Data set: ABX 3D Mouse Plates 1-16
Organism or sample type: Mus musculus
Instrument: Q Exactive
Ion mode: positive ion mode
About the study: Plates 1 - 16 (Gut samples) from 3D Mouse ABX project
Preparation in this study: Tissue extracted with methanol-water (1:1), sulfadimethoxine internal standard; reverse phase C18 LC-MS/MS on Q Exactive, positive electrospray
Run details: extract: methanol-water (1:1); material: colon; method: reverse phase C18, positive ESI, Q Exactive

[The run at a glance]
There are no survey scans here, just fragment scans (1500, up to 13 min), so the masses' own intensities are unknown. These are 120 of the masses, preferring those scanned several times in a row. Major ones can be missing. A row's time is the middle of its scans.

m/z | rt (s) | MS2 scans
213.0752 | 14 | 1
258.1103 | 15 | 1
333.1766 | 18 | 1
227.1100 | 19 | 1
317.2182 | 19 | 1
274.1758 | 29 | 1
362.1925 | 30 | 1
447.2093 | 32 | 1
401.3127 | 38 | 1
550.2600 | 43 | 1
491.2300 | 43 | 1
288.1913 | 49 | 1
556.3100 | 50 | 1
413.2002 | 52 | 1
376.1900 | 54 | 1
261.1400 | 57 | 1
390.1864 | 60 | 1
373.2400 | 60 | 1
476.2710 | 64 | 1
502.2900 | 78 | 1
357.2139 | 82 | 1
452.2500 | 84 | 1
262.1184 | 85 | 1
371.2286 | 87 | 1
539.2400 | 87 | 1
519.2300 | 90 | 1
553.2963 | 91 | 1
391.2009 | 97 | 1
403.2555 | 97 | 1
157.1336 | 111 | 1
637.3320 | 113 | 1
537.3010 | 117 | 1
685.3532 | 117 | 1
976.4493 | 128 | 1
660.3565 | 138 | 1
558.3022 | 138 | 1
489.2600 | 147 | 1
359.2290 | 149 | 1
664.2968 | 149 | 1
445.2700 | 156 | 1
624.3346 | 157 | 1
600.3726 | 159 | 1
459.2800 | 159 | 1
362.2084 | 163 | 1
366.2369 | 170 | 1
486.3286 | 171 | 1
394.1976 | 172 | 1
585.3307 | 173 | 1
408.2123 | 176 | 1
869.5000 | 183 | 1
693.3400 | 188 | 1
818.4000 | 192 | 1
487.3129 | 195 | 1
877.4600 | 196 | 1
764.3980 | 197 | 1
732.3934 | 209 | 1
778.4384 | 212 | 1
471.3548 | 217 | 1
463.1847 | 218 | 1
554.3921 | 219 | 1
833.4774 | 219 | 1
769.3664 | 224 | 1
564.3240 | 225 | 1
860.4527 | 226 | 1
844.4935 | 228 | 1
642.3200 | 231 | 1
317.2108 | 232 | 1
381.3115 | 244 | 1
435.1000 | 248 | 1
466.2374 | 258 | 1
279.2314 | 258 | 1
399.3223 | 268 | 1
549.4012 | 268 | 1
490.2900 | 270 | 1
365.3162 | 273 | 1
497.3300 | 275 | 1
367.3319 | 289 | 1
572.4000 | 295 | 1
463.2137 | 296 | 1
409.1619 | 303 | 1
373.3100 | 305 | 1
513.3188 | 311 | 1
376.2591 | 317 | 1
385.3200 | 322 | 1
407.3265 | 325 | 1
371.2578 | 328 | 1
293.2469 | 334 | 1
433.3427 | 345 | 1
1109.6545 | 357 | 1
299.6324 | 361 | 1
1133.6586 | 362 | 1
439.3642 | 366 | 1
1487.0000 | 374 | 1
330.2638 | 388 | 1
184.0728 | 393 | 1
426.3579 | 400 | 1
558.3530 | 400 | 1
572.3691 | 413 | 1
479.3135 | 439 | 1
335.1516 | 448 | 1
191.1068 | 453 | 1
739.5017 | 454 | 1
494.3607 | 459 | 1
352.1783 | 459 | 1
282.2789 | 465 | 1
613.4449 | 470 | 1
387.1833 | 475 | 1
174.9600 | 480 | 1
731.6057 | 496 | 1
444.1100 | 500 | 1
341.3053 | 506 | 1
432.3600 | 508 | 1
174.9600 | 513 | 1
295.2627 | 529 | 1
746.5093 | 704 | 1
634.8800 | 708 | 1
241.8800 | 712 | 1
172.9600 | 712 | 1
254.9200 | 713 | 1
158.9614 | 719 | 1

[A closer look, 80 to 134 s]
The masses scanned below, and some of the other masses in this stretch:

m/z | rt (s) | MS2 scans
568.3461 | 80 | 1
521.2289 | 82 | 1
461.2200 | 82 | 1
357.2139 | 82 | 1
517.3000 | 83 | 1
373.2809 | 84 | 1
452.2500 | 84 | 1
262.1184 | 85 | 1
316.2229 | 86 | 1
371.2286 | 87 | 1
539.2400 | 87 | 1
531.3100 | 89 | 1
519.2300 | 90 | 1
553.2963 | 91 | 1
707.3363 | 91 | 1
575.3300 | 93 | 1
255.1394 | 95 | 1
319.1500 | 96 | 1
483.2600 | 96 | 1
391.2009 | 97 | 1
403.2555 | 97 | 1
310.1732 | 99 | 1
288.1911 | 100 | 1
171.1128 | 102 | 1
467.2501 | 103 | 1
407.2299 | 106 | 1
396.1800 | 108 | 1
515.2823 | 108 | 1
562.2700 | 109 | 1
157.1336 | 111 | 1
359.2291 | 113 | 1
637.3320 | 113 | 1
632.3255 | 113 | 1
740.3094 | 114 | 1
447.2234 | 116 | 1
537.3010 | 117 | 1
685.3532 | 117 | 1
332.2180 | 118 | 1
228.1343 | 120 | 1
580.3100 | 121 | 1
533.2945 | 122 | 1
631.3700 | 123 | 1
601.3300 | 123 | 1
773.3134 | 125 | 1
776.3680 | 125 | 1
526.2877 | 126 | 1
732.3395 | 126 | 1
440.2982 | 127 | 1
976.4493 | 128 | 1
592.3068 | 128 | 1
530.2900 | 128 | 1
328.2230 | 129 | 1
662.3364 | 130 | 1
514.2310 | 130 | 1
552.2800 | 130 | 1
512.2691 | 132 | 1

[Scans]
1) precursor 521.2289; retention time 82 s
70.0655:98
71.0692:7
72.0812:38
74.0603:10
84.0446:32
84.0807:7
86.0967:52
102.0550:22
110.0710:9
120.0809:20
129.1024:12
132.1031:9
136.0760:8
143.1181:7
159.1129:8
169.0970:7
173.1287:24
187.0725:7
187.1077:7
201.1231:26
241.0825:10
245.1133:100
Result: Fragments with one fitting formula: 173.1287 C8H17N2O2+, 159.1129 C7H15N2O2+, 143.1181 C7H15N2O+, 136.0760 C8H10NO+, 120.0809 C8H10N+, 110.0710 C5H8N3+, 102.0550 C4H8NO2+, 86.0967 C5H12N+, 84.0807 C5H10N+, 84.0446 C4H6NO+, 74.0603 C3H8NO+, 72.0812 C4H10N+, 70.0655 C4H8N+. Candidate ion formulas, none certain: C29H33N2O7+ 0.21; C24H38N2NaO7S+ 0.14.

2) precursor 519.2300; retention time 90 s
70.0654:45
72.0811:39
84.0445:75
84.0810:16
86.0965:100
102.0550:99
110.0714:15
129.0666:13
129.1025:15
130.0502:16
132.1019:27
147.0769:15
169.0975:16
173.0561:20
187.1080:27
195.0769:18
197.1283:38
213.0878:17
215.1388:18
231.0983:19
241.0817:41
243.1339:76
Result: Likely formula C21H34N4O11 ([M+H]+, ion C21H35N4O11+).
Structure candidates for C21H34N4O11 [M+H]+, most likely first:
- CC(C)CC(NC(=O)C(CCC(=O)O)NC(=O)C(CCC(=O)O)NC(=O)C(N)CCC(=O)O)C(=O)O (in silico), p=0.09
- CCC(C)C(NC(=O)C(CCC(=O)O)NC(=O)C(CCC(=O)O)NC(=O)C(N)CCC(=O)O)C(=O)O (in silico), p=0.06
- not listed, p=0.85
Peak assignments:
- 243.1339 C11H19N2O4+
- 241.0817 C10H13N2O5+
- 231.0983 C9H15N2O5+
- 215.1388 C10H19N2O3+
- 213.0878 C9H13N2O4+
- 197.1283 C10H17N2O2+
- 195.0769 C9H11N2O3+
- 187.1080 C8H15N2O3+
- 173.0561 C6H9N2O4+
- 169.0975 C8H13N2O2+
- 147.0769 C5H11N2O3+
- 132.1019 C6H14NO2+
- 130.0502 C5H8NO3+
- 129.0666 C5H9N2O2+
- 110.0714 C5H8N3+
- 102.0550 C4H8NO2+
- 86.0965 C5H12N+
- 84.0810 C5H10N+
- 84.0445 C4H6NO+
- 72.0811 C4H10N+
- 70.0654 C4H8N+

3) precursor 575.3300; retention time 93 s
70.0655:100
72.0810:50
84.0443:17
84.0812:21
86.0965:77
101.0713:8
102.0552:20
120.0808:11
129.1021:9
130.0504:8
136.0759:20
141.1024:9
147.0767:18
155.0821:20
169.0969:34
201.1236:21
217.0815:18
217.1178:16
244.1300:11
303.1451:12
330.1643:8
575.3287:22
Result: Likely formula C27H42N8O6 ([M+H]+, ion C27H43N8O6+). Likely class: Polypeptides. A better scan would help confirm this.
Peak assignments:
- 575.3287 C27H43N8O6+ precursor
- 303.1451 C15H19N4O3+
- 217.1178 C9H17N2O4+
- 217.0815 C8H13N2O5+
- 201.1236 C9H17N2O3+
- 169.0969 C8H13N2O2+
- 155.0821 C7H11N2O2+
- 147.0767 C5H11N2O3+
- 141.1024 C7H13N2O+
- 136.0759 C8H10NO+
- 130.0504 C5H8NO3+
- 120.0808 C8H10N+
- 102.0552 C4H8NO2+
- 101.0713 C4H9N2O+
- 86.0965 C5H12N+
- 84.0812 C5H10N+
- 84.0443 C4H6NO+
- 72.0810 C4H10N+
- 70.0655 C4H8N+

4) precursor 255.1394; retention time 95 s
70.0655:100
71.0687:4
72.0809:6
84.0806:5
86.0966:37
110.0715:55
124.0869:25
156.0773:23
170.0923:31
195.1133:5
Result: Fragments with one fitting formula: 124.0869 C6H10N3+, 110.0715 C5H8N3+, 86.0966 C5H12N+, 72.0809 C4H10N+, 70.0655 C4H8N+.

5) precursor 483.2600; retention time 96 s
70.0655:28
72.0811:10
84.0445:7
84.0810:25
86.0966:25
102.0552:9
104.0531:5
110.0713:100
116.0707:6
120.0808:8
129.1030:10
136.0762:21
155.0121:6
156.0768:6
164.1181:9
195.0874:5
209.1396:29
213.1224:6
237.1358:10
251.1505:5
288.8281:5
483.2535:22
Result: Fragments with one fitting formula: 164.1181 C9H14N3+, 156.0768 C6H10N3O2+, 136.0762 C8H10NO+, 120.0808 C8H10N+, 116.0707 C5H10NO2+, 110.0713 C5H8N3+, 102.0552 C4H8NO2+, 86.0966 C5H12N+, 84.0810 C5H10N+, 84.0445 C4H6NO+, 72.0811 C4H10N+, 70.0655 C4H8N+. Candidate ion formulas, none certain: C26H35N4O5+ 0.13.

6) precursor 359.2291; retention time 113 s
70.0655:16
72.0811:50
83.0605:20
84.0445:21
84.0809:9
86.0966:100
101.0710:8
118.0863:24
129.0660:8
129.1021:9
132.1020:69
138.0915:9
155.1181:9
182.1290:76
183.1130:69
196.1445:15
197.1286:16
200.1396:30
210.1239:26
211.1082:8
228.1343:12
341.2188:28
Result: Tentatively Gln-Val-Leu, CC(C)CC(NC(=O)C(NC(=O)C(N)CCC(N)=O)C(C)C)C(=O)O or a related isomer (C16H30N4O5, [M+H]+).
Structure candidates for C16H30N4O5 [M+H]+, most likely first:
- Gln-Val-Leu, CC(C)CC(NC(=O)C(NC(=O)C(N)CCC(N)=O)C(C)C)C(=O)O, p=0.33
- Gln-Val-Ile, CCC(C)C(NC(=O)C(NC(=O)C(N)CCC(N)=O)C(C)C)C(=O)O, p=0.12
- not listed, p=0.55
Peak assignments:
- 341.2188 C16H29N4O4+ (H2O lost)
- 228.1343 C10H18N3O3+ (C6H13NO2 lost)
- 211.1082 C10H15N2O3+ (C6H16N2O2 lost)
- 210.1239 C10H16N3O2+ (C6H15NO3 lost)
- 200.1396 C9H18N3O2+ (C7H13NO3 lost)
- 197.1286 C10H17N2O2+ (C6H14N2O3 lost)
- 196.1445 C10H18N3O+ (C6H13NO4 lost)
- 183.1130 C9H15N2O2+ (C7H16N2O3 lost)
- 182.1290 C9H16N3O+ (C7H15NO4 lost)
- 155.1181 C8H15N2O+
- 138.0915 C8H12NO+
- 132.1020 C6H14NO2+
- 129.0660 C5H9N2O2+
- 118.0863 C5H12NO2+
- 101.0710 C4H9N2O+
- 86.0966 C5H12N+
- 84.0809 C5H10N+
- 84.0445 C4H6NO+
- 83.0605 C4H7N2+
- 72.0811 C4H10N+
- 70.0655 C4H8N+

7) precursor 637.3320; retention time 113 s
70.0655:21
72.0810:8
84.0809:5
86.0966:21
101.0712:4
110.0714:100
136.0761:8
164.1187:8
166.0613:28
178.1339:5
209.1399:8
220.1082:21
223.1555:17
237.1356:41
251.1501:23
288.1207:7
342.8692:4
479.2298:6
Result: Fragments with one fitting formula: 136.0761 C8H10NO+, 110.0714 C5H8N3+, 86.0966 C5H12N+, 72.0810 C4H10N+, 70.0655 C4H8N+.

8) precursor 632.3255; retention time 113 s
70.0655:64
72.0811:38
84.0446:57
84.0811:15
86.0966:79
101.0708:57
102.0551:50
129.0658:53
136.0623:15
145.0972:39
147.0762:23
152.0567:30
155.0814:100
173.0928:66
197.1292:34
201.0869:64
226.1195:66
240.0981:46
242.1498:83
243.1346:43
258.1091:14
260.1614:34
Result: Fragments with one fitting formula: 147.0762 C5H11N2O3+, 145.0972 C6H13N2O2+, 129.0658 C5H9N2O2+, 102.0551 C4H8NO2+, 101.0708 C4H9N2O+, 86.0966 C5H12N+, 84.0811 C5H10N+, 84.0446 C4H6NO+, 72.0811 C4H10N+, 70.0655 C4H8N+.

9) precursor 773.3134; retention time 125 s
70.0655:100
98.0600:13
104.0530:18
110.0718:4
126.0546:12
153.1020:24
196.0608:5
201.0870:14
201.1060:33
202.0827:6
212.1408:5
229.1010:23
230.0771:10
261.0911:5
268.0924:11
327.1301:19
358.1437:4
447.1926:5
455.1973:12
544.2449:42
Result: Fragments with one fitting formula: 98.0600 C5H8NO+, 70.0655 C4H8N+.

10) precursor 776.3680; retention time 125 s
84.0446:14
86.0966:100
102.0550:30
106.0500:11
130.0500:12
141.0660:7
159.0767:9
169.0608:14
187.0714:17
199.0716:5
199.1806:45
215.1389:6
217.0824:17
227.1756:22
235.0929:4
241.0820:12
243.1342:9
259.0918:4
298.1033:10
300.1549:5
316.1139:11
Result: Fragments with one fitting formula: 169.0608 C7H9N2O3+, 159.0767 C6H11N2O3+, 141.0660 C6H9N2O2+, 130.0500 C5H8NO3+, 106.0500 C3H8NO3+, 102.0550 C4H8NO2+, 86.0966 C5H12N+, 84.0446 C4H6NO+.

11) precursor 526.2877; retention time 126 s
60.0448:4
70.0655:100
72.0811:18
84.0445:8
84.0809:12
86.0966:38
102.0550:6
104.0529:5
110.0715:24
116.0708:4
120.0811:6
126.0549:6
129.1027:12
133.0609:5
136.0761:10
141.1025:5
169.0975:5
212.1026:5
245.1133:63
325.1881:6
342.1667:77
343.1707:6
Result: Tentatively CCC(C)C(N)C(=O)NC(C)C(=O)N1CCCC1C(=O)N1CCCC1C(=O)NC(CCC(=O)O)C(=O)O or a related isomer (C24H39N5O8, [M+H]+). Likely class: Polypeptides.
Structure candidates for C24H39N5O8 [M+H]+, most likely first:
- CCC(C)C(N)C(=O)NC(C)C(=O)N1CCCC1C(=O)N1CCCC1C(=O)NC(CCC(=O)O)C(=O)O, p=0.21
- CC(C)CC(N)C(=O)NC(C)C(=O)N1CCCC1C(=O)N1CCCC1C(=O)NC(CCC(=O)O)C(=O)O (in silico), p=0.03
- not listed, p=0.76
Peak assignments:
- 342.1667 C15H24N3O6+ (C9H16N2O2 lost)
- 325.1881 C15H25N4O4+
- 245.1133 C10H17N2O5+
- 212.1026 C9H14N3O3+
- 169.0975 C8H13N2O2+
- 141.1025 C7H13N2O+
- 136.0761 C8H10NO+
- 133.0609 C4H9N2O3+
- 126.0549 C6H8NO2+
- 120.0811 C8H10N+
- 116.0708 C5H10NO2+
- 110.0715 C5H8N3+
- 102.0550 C4H8NO2+
- 86.0966 C5H12N+
- 84.0809 C5H10N+
- 84.0445 C4H6NO+
- 72.0811 C4H10N+
- 70.0655 C4H8N+
- 60.0448 C2H6NO+

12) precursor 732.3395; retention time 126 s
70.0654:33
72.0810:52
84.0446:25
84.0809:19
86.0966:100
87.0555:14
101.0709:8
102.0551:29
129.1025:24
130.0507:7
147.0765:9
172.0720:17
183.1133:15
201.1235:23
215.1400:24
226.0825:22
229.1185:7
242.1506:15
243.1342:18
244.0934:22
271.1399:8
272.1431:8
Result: Ion formula probably C30H50N7O14+.
Peak assignments:
- 272.1431 C20H18N+
- 243.1342 C11H19N2O4+
- 242.1506 C11H20N3O3+
- 229.1185 C10H17N2O4+
- 226.0825 C9H12N3O4+
- 215.1400 C10H19N2O3+
- 201.1235 C9H17N2O3+
- 183.1133 C9H15N2O2+
- 172.0720 C6H10N3O3+
- 147.0765 C5H11N2O3+
- 130.0507 C5H8NO3+
- 102.0551 C4H8NO2+
- 101.0709 C4H9N2O+
- 87.0555 C3H7N2O+
- 86.0966 C5H12N+
- 84.0809 C5H10N+
- 84.0446 C4H6NO+
- 72.0810 C4H10N+
- 70.0654 C4H8N+

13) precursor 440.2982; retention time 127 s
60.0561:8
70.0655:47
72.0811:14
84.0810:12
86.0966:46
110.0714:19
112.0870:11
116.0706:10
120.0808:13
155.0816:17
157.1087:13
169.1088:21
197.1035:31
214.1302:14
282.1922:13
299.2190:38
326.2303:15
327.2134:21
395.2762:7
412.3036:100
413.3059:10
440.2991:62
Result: Ion formula probably C20H38N7O4+. This ion alone may not settle the call.
Peak assignments:
- 440.2991 C20H38N7O4+ precursor
- 412.3036 C19H38N7O3+ (CO lost)
- 395.2762 C19H35N6O3+ (CH3NO lost)
- 327.2134 C14H27N6O3+ (C6H11NO lost)
- 326.2303 C14H28N7O2+ (C6H10O2 lost)
- 299.2190 C13H27N6O2+ (C7H11NO2 lost)
- 282.1922 C13H24N5O2+ (C7H14N2O2 lost)
- 214.1302 C8H16N5O2+
- 197.1035 C8H13N4O2+
- 169.1088 C7H13N4O+
- 157.1087 C6H13N4O+
- 155.0816 C7H11N2O2+
- 120.0808 C8H10N+
- 116.0706 C5H10NO2+
- 112.0870 C5H10N3+
- 110.0714 C5H8N3+
- 86.0966 C5H12N+
- 84.0810 C5H10N+
- 72.0811 C4H10N+
- 70.0655 C4H8N+

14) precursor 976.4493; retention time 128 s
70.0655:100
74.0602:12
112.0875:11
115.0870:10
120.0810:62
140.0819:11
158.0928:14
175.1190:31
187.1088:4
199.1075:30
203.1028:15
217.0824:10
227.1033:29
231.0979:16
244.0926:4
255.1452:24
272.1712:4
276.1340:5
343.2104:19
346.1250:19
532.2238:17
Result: Tentatively CC(N)C(=O)NCC(=O)NC(Cc1ccccc1)C(=O)NC(C)C(=O)NCC(=O)NC(CC(=O)O)C(=O)NC(CC(=O)O)C(=O)NC(C)C(=O)N1CCCC1C(=O)NC(CCCN=C(N)N)C(=O)O or a related isomer (C41H61N13O15, [M+H]+). A better scan would help confirm this.
Structure candidates for C41H61N13O15 [M+H]+, most likely first:
- CC(N)C(=O)NCC(=O)NC(Cc1ccccc1)C(=O)NC(C)C(=O)NCC(=O)NC(CC(=O)O)C(=O)NC(CC(=O)O)C(=O)NC(C)C(=O)N1CCCC1C(=O)NC(CCCN=C(N)N)C(=O)O, p=0.21
- not listed, p=0.79
Peak assignments:
- 276.1340 C14H18N3O3+
- 272.1712 C11H22N5O3+
- 244.0926 C9H14N3O5+
- 231.0979 C9H15N2O5+
- 217.0824 C8H13N2O5+
- 203.1028 C8H15N2O4+
- 199.1075 C9H15N2O3+
- 187.1088 C8H15N2O3+
- 175.1190 C6H15N4O2+
- 158.0928 C6H12N3O2+
- 140.0819 C6H10N3O+
- 120.0810 C8H10N+
- 115.0870 C5H11N2O+
- 112.0875 C5H10N3+
- 74.0602 C3H8NO+
- 70.0655 C4H8N+

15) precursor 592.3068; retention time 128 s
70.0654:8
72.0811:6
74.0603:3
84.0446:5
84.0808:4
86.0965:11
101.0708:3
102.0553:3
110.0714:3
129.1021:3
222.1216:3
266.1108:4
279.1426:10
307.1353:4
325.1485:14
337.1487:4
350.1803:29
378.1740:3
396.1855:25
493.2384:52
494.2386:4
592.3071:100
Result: Ion formula probably C25H43N7NaO8+.
Peak assignments:
- 592.3071 C25H43N7NaO8+ precursor
- 493.2384 C20H34N6NaO7+ (C5H9NO lost)
- 337.1487 C13H22N4NaO5+
- 222.1216 C9H17N3NaO2+
- 110.0714 C5H8N3+
- 102.0553 C4H8NO2+
- 101.0708 C4H9N2O+
- 86.0965 C5H12N+
- 84.0808 C5H10N+
- 84.0446 C4H6NO+
- 74.0603 C3H8NO+
- 72.0811 C4H10N+
- 70.0654 C4H8N+

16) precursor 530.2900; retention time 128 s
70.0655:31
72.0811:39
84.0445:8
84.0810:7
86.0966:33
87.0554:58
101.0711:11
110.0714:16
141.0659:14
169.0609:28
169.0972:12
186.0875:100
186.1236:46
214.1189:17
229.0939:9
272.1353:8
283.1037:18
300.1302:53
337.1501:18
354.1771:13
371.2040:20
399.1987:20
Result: Fragments with one fitting formula: 169.0609 C7H9N2O3+, 141.0659 C6H9N2O2+, 110.0714 C5H8N3+, 101.0711 C4H9N2O+, 87.0554 C3H7N2O+, 86.0966 C5H12N+, 84.0810 C5H10N+, 84.0445 C4H6NO+, 72.0811 C4H10N+, 70.0655 C4H8N+.

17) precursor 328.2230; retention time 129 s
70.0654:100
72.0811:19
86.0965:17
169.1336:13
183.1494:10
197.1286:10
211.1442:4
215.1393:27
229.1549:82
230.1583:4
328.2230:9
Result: Tentatively Diprotin B, CC(C)CC(NC(=O)C1CCCN1C(=O)C(N)C(C)C)C(=O)O or a related isomer (C16H29N3O4, [M+H]+). Likely class: Carboxylic acids and derivatives.
Structure candidates for C16H29N3O4 [M+H]+, most likely first:
- Diprotin B, CC(C)CC(NC(=O)C1CCCN1C(=O)C(N)C(C)C)C(=O)O, p=0.30
- CCC(C)C(NC(=O)C1CCCN1C(=O)C(N)C(C)C)C(=O)O, p=0.11
- not listed, p=0.59
Peak assignments:
- 328.2230 C16H30N3O4+ precursor
- 229.1549 C11H21N2O3+ (C5H9NO lost)
- 215.1393 C10H19N2O3+ (C6H11NO lost)
- 211.1442 C11H19N2O2+ (C5H11NO2 lost)
- 197.1286 C10H17N2O2+ (C6H13NO2 lost)
- 183.1494 C10H19N2O+ (C6H11NO3 lost)
- 169.1336 C9H17N2O+ (C7H13NO3 lost)
- 86.0965 C5H12N+
- 72.0811 C4H10N+
- 70.0654 C4H8N+

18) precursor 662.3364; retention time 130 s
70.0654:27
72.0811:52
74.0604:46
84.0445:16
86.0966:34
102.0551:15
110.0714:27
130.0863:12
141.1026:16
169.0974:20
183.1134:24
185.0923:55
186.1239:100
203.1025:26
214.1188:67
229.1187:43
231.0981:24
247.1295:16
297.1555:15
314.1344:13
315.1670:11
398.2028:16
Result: Likely formula C27H47N7O12 ([M+H]+, ion C27H48N7O12+).
Structure candidates for C27H47N7O12 [M+H]+, most likely first:
- CC(C)C(NC(=O)C(CCC(=O)O)NC(=O)C(NC(=O)C(NC(=O)C(NC(=O)C(N)CC(N)=O)C(C)C)C(C)O)C(C)O)C(=O)O (in silico), p=0.20
- not listed, p=0.80
Peak assignments:
- 315.1670 C13H23N4O5+
- 314.1344 C13H20N3O6+
- 229.1187 C10H17N2O4+
- 214.1188 C9H16N3O3+
- 203.1025 C8H15N2O4+
- 186.1239 C8H16N3O2+
- 185.0923 C8H13N2O3+
- 183.1134 C9H15N2O2+
- 169.0974 C8H13N2O2+
- 141.1026 C7H13N2O+
- 130.0863 C6H12NO2+
- 110.0714 C5H8N3+
- 102.0551 C4H8NO2+
- 86.0966 C5H12N+
- 84.0445 C4H6NO+
- 74.0604 C3H8NO+
- 72.0811 C4H10N+
- 70.0654 C4H8N+

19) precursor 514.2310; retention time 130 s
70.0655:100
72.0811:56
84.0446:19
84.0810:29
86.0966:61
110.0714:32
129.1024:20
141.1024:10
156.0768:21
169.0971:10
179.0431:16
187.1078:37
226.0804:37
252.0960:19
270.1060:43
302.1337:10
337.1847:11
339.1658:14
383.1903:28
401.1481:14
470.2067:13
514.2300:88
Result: Fragments with one fitting formula: 156.0768 C6H10N3O2+, 141.1024 C7H13N2O+, 110.0714 C5H8N3+, 86.0966 C5H12N+, 84.0810 C5H10N+, 84.0446 C4H6NO+, 72.0811 C4H10N+, 70.0655 C4H8N+.

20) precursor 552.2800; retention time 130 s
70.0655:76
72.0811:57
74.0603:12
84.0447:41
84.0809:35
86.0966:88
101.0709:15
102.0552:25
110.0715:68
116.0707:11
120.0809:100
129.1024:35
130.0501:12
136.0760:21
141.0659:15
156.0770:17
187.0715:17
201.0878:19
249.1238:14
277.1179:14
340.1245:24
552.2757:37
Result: Ion formula probably C24H38N7O8+. This ion alone may not settle the call.
Peak assignments:
- 552.2757 C24H38N7O8+ precursor
- 340.1245 C13H18N5O6+
- 277.1179 C14H17N2O4+
- 249.1238 C13H17N2O3+
- 187.0715 C7H11N2O4+
- 156.0770 C6H10N3O2+
- 141.0659 C6H9N2O2+
- 136.0760 C8H10NO+
- 130.0501 C5H8NO3+
- 120.0809 C8H10N+
- 116.0707 C5H10NO2+
- 110.0715 C5H8N3+
- 102.0552 C4H8NO2+
- 101.0709 C4H9N2O+
- 86.0966 C5H12N+
- 84.0809 C5H10N+
- 84.0447 C4H6NO+
- 74.0603 C3H8NO+
- 72.0811 C4H10N+
- 70.0655 C4H8N+

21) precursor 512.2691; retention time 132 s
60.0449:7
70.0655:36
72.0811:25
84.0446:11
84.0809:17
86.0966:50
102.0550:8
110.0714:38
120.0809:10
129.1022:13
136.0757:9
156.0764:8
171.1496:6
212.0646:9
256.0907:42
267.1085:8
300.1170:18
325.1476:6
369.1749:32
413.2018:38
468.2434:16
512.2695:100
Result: Ion formula probably C21H39N5NaO8+.
Peak assignments:
- 512.2695 C21H39N5NaO8+ precursor
- 468.2434 C19H35N5NaO7+ (C2H4O lost)
- 369.1749 C14H26N4NaO6+ (C7H13NO2 lost)
- 325.1476 C12H22N4NaO5+ (C9H17NO3 lost)
- 300.1170 C10H19N3NaO6+
- 256.0907 C8H15N3NaO5+
- 212.0646 C6H11N3NaO4+
- 171.1496 C9H19N2O+
- 156.0764 C6H10N3O2+
- 136.0757 C8H10NO+
- 120.0809 C8H10N+
- 110.0714 C5H8N3+
- 102.0550 C4H8NO2+
- 86.0966 C5H12N+
- 84.0809 C5H10N+
- 84.0446 C4H6NO+
- 72.0811 C4H10N+
- 70.0655 C4H8N+
- 60.0449 C2H6NO+

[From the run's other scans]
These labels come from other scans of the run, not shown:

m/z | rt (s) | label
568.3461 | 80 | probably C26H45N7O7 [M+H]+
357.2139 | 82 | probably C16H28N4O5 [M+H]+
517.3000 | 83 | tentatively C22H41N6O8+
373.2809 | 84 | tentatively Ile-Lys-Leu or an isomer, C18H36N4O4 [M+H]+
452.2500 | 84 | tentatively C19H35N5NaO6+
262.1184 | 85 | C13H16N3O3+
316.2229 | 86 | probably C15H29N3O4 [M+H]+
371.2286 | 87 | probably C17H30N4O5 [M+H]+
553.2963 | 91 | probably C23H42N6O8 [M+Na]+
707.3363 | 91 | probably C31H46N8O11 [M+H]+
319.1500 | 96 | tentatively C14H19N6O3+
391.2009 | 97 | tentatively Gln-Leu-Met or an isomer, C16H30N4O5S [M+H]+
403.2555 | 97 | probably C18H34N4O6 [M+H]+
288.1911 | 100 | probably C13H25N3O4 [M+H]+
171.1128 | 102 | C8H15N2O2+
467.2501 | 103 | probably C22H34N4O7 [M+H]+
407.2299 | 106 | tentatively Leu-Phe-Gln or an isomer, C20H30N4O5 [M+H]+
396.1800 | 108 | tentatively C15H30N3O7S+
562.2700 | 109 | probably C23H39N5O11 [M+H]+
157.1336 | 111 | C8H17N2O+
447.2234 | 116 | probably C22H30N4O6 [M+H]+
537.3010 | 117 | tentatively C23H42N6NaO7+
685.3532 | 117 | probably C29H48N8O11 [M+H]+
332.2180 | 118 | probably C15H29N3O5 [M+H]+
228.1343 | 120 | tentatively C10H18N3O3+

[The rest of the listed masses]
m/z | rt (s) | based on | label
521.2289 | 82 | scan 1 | unassigned
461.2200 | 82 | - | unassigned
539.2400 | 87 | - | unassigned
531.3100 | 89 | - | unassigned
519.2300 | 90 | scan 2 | probably C21H34N4O11 [M+H]+
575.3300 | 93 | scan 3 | probably C27H42N8O6 [M+H]+
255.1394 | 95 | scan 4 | unassigned
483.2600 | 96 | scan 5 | unassigned
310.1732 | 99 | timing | probably [M+Na]+ of the molecule that gives 288.1911 (C13H25N3O4)
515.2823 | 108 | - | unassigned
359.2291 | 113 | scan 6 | tentatively Gln-Val-Leu or an isomer, C16H30N4O5 [M+H]+
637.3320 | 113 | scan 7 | unassigned
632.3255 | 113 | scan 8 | unassigned
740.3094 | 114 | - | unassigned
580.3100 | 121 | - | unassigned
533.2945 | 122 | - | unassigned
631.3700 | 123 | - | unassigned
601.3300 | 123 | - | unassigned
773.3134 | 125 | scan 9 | unassigned
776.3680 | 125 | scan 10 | unassigned
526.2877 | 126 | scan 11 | tentatively CCC(C)C(N)C(=O)NC(C)C(=O)N1CCCC1C(=O)N1CCCC1C(=O)NC(CCC(=O)O)C(=O)O or an isomer, C24H39N5O8 [M+H]+
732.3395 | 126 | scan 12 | tentatively C30H50N7O14+
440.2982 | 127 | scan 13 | tentatively C20H38N7O4+
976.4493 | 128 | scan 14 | tentatively CC(N)C(=O)NCC(=O)NC(Cc1ccccc1)C(=O)NC(C)C(=O)NCC(=O)NC(CC(=O)O)C(=O)NC(CC(=O)O)C(=O)NC(C)C(=O)N1CCCC1C(=O)NC(CCCN=C(N)N)C(=O)O or an isomer, C41H61N13O15 [M+H]+
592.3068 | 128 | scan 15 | tentatively C25H43N7NaO8+
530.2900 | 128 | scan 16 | unassigned
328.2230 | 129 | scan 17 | tentatively Diprotin B or an isomer, C16H29N3O4 [M+H]+
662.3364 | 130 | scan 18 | probably C27H47N7O12 [M+H]+
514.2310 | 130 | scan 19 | unassigned
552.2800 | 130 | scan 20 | tentatively C24H38N7O8+
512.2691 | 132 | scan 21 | tentatively C21H39N5NaO8+

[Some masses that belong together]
- At 100 s, 2 masses probably come from one molecule, C13H25N3O4: 288.1911 [M+H]+ and 310.1732 [M+Na]+.